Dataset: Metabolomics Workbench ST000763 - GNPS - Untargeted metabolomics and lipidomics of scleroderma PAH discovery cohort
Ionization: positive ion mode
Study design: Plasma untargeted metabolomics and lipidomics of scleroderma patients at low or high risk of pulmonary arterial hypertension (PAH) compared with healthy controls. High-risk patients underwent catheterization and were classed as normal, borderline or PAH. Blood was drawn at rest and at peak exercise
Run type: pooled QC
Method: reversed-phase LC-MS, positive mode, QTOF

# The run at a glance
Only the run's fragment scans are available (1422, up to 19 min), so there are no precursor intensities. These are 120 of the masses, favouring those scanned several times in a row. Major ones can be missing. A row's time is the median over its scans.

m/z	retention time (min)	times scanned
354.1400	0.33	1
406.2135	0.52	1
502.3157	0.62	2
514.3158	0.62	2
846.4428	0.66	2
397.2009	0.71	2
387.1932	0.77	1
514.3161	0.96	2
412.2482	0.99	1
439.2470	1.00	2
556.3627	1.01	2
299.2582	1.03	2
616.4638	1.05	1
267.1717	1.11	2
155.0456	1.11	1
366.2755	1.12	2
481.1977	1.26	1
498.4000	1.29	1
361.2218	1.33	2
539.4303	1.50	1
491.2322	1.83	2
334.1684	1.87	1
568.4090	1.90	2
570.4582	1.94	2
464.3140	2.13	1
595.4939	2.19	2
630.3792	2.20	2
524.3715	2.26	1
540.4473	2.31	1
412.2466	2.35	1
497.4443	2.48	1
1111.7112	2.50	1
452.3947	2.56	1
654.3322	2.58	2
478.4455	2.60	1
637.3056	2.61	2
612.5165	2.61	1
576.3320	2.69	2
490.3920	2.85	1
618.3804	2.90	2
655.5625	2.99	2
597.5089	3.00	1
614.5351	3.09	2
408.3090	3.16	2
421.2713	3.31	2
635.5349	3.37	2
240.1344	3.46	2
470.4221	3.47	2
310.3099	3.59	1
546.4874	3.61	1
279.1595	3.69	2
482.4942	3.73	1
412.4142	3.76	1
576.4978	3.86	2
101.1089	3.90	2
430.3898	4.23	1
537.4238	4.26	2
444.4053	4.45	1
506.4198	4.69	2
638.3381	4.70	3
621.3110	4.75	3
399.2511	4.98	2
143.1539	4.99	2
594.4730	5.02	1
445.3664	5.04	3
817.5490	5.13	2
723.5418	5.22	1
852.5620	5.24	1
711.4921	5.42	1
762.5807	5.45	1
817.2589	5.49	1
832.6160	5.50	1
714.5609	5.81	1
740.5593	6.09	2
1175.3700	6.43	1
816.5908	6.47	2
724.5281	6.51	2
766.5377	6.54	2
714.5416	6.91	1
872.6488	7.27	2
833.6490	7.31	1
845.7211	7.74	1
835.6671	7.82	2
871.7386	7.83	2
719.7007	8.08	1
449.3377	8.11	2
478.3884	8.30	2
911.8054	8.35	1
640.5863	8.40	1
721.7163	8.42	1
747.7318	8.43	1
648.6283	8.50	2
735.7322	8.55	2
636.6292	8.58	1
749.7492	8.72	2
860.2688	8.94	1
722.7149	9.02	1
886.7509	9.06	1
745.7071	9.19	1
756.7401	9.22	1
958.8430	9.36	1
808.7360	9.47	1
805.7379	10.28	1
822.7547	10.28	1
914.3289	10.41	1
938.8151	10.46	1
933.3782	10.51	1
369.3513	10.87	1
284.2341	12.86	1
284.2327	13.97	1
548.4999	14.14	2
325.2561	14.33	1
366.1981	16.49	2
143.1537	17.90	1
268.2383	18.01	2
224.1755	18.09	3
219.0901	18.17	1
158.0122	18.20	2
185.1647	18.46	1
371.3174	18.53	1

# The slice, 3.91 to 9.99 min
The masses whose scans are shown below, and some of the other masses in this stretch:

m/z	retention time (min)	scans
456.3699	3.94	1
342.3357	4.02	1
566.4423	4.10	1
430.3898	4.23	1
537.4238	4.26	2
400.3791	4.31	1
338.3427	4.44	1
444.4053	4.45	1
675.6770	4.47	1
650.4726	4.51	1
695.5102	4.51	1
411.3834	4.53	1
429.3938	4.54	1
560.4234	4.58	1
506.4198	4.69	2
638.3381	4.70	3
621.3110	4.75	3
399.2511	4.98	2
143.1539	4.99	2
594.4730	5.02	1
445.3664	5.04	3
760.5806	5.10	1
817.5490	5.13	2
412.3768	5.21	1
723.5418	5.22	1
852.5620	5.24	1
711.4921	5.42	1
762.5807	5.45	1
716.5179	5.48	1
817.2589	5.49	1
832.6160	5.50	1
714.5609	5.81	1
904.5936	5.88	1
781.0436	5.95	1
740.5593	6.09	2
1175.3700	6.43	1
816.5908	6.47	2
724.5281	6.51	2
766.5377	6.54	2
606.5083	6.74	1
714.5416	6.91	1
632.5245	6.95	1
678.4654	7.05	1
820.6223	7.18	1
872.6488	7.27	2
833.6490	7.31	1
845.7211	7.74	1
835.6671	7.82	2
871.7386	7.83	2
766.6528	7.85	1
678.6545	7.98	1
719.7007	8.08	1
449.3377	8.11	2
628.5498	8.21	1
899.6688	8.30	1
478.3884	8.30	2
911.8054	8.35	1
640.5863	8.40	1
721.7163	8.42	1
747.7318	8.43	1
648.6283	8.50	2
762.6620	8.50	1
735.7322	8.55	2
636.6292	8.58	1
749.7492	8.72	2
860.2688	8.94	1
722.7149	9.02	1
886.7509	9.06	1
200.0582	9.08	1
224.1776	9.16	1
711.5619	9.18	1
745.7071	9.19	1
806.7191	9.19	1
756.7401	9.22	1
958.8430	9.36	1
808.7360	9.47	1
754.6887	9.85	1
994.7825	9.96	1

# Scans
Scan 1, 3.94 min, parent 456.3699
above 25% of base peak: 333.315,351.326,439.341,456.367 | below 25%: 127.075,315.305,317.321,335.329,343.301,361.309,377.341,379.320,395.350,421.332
C26H50NO5+; most likely C26H46O5 as [M+NH4]+. No structure assigned. (p = 0.99). Class: Fatty Acyls.
Fragment ions: 315.305: C23H39+; 317.321: C23H41+; 333.315: C23H41O+; 351.326: C23H43O2+; 361.309: C24H41O2+; 377.341: C25H45O2+ loss of CH5NO3; 379.320: C24H43O3+ loss of C2H7NO2; 421.332: C26H45O4+ loss of H2O + NH3; 439.341: C26H47O5+ loss of NH3; 456.367: C26H50NO5+ precursor
Structure candidates for C26H46O5 [M+NH4]+, most likely first: CCCCCCCCCCCCCCCCCC=C1CC(CO)(COC(C)=O)OC1=O, p=0.46; something else, p=0.54

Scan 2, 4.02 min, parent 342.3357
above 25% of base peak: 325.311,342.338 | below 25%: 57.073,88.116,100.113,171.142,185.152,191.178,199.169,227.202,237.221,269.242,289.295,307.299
Ion formula C21H44NO2+; adduct and structure open. (p = 0.96).
Fragment ions: 100.113: C6H14N+; 199.169: C12H23O2+; 227.202: C14H27O2+; 307.299: C21H39O+ loss of H2O + NH3; 325.311: C21H41O2+ loss of NH3; 342.338: C21H44NO2+ precursor

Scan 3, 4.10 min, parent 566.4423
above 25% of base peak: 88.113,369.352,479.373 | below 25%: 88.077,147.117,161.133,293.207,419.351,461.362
Ion formula C33H60NO6+; adduct and structure open. (p = 0.91). Class: Steroids and steroid derivatives.
Fragment ions: 369.352: C27H45+; 419.351: C27H47O3+; 461.362: C29H49O4+; 479.373: C29H51O5+ loss of C4H9NO

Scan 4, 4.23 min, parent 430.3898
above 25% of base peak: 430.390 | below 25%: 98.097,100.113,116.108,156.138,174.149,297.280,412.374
C25H52NO4+; most likely C25H51NO4 as [M+H]+. No structure assigned. (p = 0.98). Class: Fatty Acyls.
Fragment ions: 98.097: C6H12N+; 100.113: C6H14N+; 156.138: C9H18NO+; 174.149: C9H20NO2+; 297.280: C19H37O2+; 430.390: C25H52NO4+ precursor
Structure candidates for C25H51NO4 [M+H]+, most likely first: CCCCCCCCCCCCCCCC(=O)OC(C)CN(CC(C)O)CC(C)O (in silico), p=0.17; something else, p=0.83

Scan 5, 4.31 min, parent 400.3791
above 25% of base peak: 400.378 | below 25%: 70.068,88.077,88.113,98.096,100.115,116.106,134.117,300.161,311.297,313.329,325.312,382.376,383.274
C24H50NO3+; most likely C24H49NO3 as [M+H]+. No structure assigned. (p = 0.94). Class: Fatty Acyls.
Fragment ions: 88.113: C5H14N+; 98.096: C6H12N+; 116.106: C6H14NO+; 325.312: C21H41O2+ loss of C3H9NO; 400.378: C24H50NO3+ precursor
Structure candidates for C24H49NO3 [M+H]+, most likely first: N,N-bis(3-hydroxypropyl)octadecanamide, CCCCCCCCCCCCCCCCCC(=O)N(CCCO)CCCO, p=0.10; N,N-bis(2-hydroxypropyl)octadecanamide, CCCCCCCCCCCCCCCCCC(=O)N(CC(C)O)CC(C)O, p=0.04; something else, p=0.86

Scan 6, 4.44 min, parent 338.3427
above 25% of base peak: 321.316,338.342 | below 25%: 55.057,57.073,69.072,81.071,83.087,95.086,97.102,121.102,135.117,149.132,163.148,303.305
Ion formula C22H44NO+; adduct and structure open. (p = 1.00). Class: Fatty Acyls.
Fragment ions: 95.086: C7H11+; 97.102: C7H13+; 121.102: C9H13+; 135.117: C10H15+; 149.132: C11H17+; 163.148: C12H19+; 303.305: C22H39+ loss of H2O + NH3; 321.316: C22H41O+ loss of NH3; 338.342: C22H44NO+ precursor

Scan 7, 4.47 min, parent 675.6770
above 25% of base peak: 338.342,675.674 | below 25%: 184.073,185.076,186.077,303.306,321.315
Ion formula C44H87N2O2+; adduct and structure open. (p = 0.98).
Fragment ions: 303.306: C22H39+; 321.315: C22H41O+; 338.342: C22H44NO+; 675.674: C44H87N2O2+ precursor

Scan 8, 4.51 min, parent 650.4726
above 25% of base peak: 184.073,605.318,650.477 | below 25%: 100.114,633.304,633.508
Lipid: PC 26:0 (C34H68NO8P, [M+H]+).
Fragment ions: 184.073: C5H15NO4P+; 650.477: C34H69NO8P+ precursor

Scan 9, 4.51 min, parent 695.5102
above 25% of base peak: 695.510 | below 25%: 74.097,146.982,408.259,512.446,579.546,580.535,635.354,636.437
Lipid SM 32:2;O2 (C37H73N2O6P, [M+Na]+); chains and positions are not fixed. (p = 0.96).
Fragment ions: 74.097: C4H12N+; 636.437: C34H64NNaO6P+ loss of C3H9N; 695.510: C37H73N2NaO6P+ precursor

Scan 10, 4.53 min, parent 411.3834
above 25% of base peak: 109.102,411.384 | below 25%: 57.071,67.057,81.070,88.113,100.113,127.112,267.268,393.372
Ion formula C26H51O3+; adduct and structure open. (p = 1.00). Class: Fatty Acyls.
Fragment ions: 109.102: C8H13+; 127.112: C8H15O+; 267.268: C18H35O+; 393.372: C26H49O2+ loss of H2O; 411.384: C26H51O3+ precursor

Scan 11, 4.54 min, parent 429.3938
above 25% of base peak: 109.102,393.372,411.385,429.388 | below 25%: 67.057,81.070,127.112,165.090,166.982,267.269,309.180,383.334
C26H53O4+; most likely C26H52O4 as [M+H]+. No structure assigned. (p = 1.00). Class: Fatty Acyls.
Fragment ions: 109.102: C8H13+; 127.112: C8H15O+; 267.269: C18H35O+; 393.372: C26H49O2+ loss of 2 H2O; 411.385: C26H51O3+ loss of H2O

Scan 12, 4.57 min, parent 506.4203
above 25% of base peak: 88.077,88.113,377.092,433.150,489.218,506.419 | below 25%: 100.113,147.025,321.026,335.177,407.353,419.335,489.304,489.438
Low-mass fragments fit 88.113 C5H14N+, 88.077 C4H10NO+. No confident formula. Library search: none.

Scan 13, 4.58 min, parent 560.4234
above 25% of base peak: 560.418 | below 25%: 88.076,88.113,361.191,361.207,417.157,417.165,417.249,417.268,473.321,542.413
Low-mass fragments fit 88.113 C5H14N+, 88.076 C4H10NO+. No confident formula. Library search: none.

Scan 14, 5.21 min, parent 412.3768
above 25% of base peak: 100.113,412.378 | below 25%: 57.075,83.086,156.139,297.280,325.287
Ion formula C25H50NO3+; adduct and structure open. (p = 0.98).
Fragment ions: 83.086: C6H11+; 100.113: C6H14N+; 156.139: C9H18NO+; 297.280: C19H37O2+; 412.378: C25H50NO3+ precursor

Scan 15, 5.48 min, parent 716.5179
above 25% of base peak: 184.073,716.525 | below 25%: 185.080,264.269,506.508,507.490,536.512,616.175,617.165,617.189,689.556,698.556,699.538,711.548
Tentative composition C37H76NNaO8P+. Another ion of the same compound would help confirm this.

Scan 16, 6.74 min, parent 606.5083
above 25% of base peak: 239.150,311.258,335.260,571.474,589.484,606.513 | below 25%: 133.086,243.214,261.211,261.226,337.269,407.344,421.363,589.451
Ion formula C37H68NO5+; adduct and structure open. (p = 1.00). Class: Glycerolipids.
Fragment ions: 239.150: C13H21NO3+•; 311.258: C19H35O3+; 335.260: C21H35O3+; 571.474: C37H63O4+ loss of H2O + NH3; 589.484: C37H65O5+ loss of NH3; 606.513: C37H68NO5+ precursor

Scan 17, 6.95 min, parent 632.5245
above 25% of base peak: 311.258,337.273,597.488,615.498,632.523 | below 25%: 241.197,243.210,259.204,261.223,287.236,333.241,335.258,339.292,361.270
Ion formula C39H70NO5+; adduct and structure open. (p = 1.00). Class: Glycerolipids.
Fragment ions: 243.210: C18H27+; 287.236: C20H31O+; 311.258: C19H35O3+; 333.241: C21H33O3+; 335.258: C21H35O3+; 337.273: C21H37O3+; 597.488: C39H65O4+ loss of H2O + NH3; 615.498: C39H67O5+ loss of NH3; 632.523: C39H70NO5+ precursor

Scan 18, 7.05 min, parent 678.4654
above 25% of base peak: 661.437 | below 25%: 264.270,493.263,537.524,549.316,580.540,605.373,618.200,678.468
Best formula C36H69N3O4S as [M+K]+; not identified further.
Fragment ions: 537.524: C35H69O3+; 549.316: C28H50KN2O4S+; 605.373: C32H58KN2O4S+ loss of C4H11N; 661.437: C36H66KN2O4S+ loss of NH3; 678.468: C36H69KN3O4S+ precursor

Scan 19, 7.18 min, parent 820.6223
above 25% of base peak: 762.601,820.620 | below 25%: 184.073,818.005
Level 3: PC O-40:6 | C48H86NO7P | [M+H]+.
Fragment ions: 184.073: C5H15NO4P+; 820.620: C48H87NO7P+ precursor

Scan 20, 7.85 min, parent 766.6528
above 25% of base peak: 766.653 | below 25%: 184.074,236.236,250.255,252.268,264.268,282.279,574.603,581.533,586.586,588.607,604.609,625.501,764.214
C46H88NO7+; most likely C46H89NO8 as [M+H-H2O]+. No structure assigned. (p = 0.95).
Fragment ions: 236.236: C16H30N+; 252.268: C17H34N+; 264.268: C18H34N+; 282.279: C18H36NO+; 588.607: C40H78NO+; 625.501: C37H69O7+; 766.653: C46H88NO7+ precursor

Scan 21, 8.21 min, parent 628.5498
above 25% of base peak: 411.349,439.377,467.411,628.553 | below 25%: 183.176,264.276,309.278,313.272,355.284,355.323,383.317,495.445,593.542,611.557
Ion formula C37H74NO6+; adduct and structure open. (p = 1.00). Class: Glycerolipids.
Fragment ions: 309.278: C20H37O2+; 313.272: C19H37O3+; 355.284: C21H39O4+; 383.317: C23H43O4+; 411.349: C25H47O4+; 439.377: C27H51O4+; 467.411: C29H55O4+; 495.445: C34H57NO+•; 628.553: C37H74NO6+ precursor

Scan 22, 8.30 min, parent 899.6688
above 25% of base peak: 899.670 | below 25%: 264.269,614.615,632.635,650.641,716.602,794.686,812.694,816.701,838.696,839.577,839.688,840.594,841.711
Tentative composition C52H94NNaO7P+. What was isolated is the M+1 isotope of that ion.

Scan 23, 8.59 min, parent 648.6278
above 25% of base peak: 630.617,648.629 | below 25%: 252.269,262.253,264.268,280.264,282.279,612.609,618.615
C42H82NO3+; most likely C42H81NO3 as [M+H]+. No structure assigned. (p = 0.96). Class: Sphingolipids.
Fragment ions: 252.269: C17H34N+; 262.253: C18H32N+; 264.268: C18H34N+; 282.279: C18H36NO+; 612.609: C42H78NO+ loss of 2 H2O; 630.617: C42H80NO2+ loss of H2O; 648.629: C42H82NO3+ precursor

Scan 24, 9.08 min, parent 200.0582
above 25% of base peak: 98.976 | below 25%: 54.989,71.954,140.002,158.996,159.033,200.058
Reads as calcium adduct ion (CaC7H14NO3+). (p = 0.58)

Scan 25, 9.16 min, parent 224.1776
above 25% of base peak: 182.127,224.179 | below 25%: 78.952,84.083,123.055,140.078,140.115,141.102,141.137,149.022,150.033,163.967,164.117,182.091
No confident formula. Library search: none.

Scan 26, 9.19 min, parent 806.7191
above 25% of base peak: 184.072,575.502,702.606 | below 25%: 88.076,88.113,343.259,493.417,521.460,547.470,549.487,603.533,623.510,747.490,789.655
C50H96NO6+; most likely C50H92O6 as [M+NH4]+. No structure assigned. (p = 0.96). Class: Glycerolipids.
Fragment ions: 547.470: C35H63O4+; 549.487: C35H65O4+; 575.502: C37H67O4+; 603.533: C39H71O4+

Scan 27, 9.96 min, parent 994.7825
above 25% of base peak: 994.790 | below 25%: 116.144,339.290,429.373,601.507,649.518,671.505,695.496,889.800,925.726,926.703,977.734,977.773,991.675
Level 4: C65H104NO6+.
Fragment ions: 116.144: C7H18N+; 339.290: C21H39O3+; 429.373: C29H49O2+; 601.507: C38H67NO4+•; 649.518: C43H69O4+; 671.505: C45H67O4+; 889.800: C63H103NO+•; 925.726: C61H97O6+ loss of C4H7N; 994.790: C65H104NO6+ precursor

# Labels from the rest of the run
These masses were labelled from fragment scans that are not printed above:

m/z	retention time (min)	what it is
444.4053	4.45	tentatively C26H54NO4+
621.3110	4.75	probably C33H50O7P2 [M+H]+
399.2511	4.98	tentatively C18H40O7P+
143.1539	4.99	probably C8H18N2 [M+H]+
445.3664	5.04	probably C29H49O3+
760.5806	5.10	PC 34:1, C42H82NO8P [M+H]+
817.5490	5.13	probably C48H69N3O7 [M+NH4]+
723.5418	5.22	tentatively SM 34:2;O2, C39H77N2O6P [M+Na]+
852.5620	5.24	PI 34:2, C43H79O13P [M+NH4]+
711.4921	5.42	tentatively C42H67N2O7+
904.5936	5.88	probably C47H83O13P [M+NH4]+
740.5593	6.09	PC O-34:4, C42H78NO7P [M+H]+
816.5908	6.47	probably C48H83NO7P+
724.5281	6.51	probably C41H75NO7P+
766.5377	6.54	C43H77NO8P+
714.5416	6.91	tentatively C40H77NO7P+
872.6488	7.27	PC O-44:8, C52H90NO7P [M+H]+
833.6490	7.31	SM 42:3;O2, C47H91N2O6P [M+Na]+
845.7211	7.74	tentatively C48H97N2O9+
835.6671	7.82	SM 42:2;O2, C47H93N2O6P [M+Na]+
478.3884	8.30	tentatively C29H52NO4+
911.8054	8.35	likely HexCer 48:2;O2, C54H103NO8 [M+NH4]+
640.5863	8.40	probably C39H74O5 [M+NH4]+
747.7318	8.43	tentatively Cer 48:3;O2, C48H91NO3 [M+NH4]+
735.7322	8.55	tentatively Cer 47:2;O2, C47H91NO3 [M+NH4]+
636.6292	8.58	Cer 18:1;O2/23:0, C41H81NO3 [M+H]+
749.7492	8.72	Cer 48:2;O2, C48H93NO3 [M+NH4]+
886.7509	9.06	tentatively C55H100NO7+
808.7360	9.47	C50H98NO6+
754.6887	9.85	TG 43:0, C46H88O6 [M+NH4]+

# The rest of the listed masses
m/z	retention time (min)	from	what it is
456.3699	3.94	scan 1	probably C26H46O5 [M+NH4]+
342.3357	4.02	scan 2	C21H44NO2+
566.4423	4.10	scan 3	C33H60NO6+
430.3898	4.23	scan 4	probably C25H51NO4 [M+H]+
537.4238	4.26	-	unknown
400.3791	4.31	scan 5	probably C24H49NO3 [M+H]+
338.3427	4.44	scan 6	C22H44NO+
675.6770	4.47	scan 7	C44H87N2O2+
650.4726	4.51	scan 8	PC 26:0, C34H68NO8P [M+H]+
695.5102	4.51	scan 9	SM 32:2;O2, C37H73N2O6P [M+Na]+
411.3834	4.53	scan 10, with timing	probably [M+H-H2O]+ of the molecule that gives 429.3938 (C26H52O4)
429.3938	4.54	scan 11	probably C26H52O4 [M+H]+
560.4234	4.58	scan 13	unknown
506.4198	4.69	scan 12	unknown
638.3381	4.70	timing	probably [M+NH4]+ of the molecule that gives 621.3110 (C33H50O7P2)
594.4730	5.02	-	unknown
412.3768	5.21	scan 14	C25H50NO3+
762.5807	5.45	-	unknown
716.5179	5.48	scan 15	tentatively C37H76NNaO8P+
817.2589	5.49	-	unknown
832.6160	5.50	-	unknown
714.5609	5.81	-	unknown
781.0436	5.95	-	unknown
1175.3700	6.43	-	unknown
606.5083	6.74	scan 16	C37H68NO5+
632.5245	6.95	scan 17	C39H70NO5+
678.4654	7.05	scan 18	probably C36H69N3O4S [M+K]+
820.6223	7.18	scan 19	PC O-40:6, C48H86NO7P [M+H]+
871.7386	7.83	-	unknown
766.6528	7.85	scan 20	probably C46H89NO8 [M+H-H2O]+
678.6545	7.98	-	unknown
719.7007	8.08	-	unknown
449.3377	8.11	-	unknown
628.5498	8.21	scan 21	C37H74NO6+
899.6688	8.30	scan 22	perhaps an isotope peak of C52H94NNaO7P+
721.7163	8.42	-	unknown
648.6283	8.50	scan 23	probably C42H81NO3 [M+H]+
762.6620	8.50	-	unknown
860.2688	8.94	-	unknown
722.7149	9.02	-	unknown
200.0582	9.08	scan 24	probably a calcium adduct ion
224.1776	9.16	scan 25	unknown
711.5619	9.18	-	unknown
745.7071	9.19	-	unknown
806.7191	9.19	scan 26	probably C50H92O6 [M+NH4]+
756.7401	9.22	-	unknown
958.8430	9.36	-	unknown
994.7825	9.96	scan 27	C65H104NO6+

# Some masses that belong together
- At 4.54 min, 2 masses probably come from one molecule, C26H52O4: 429.3938 [M+H]+ and 411.3834 [M+H-H2O]+.
- At 4.75 min, 2 masses probably come from one molecule, C33H50O7P2: 621.3110 [M+H]+ and 638.3381 [M+NH4]+.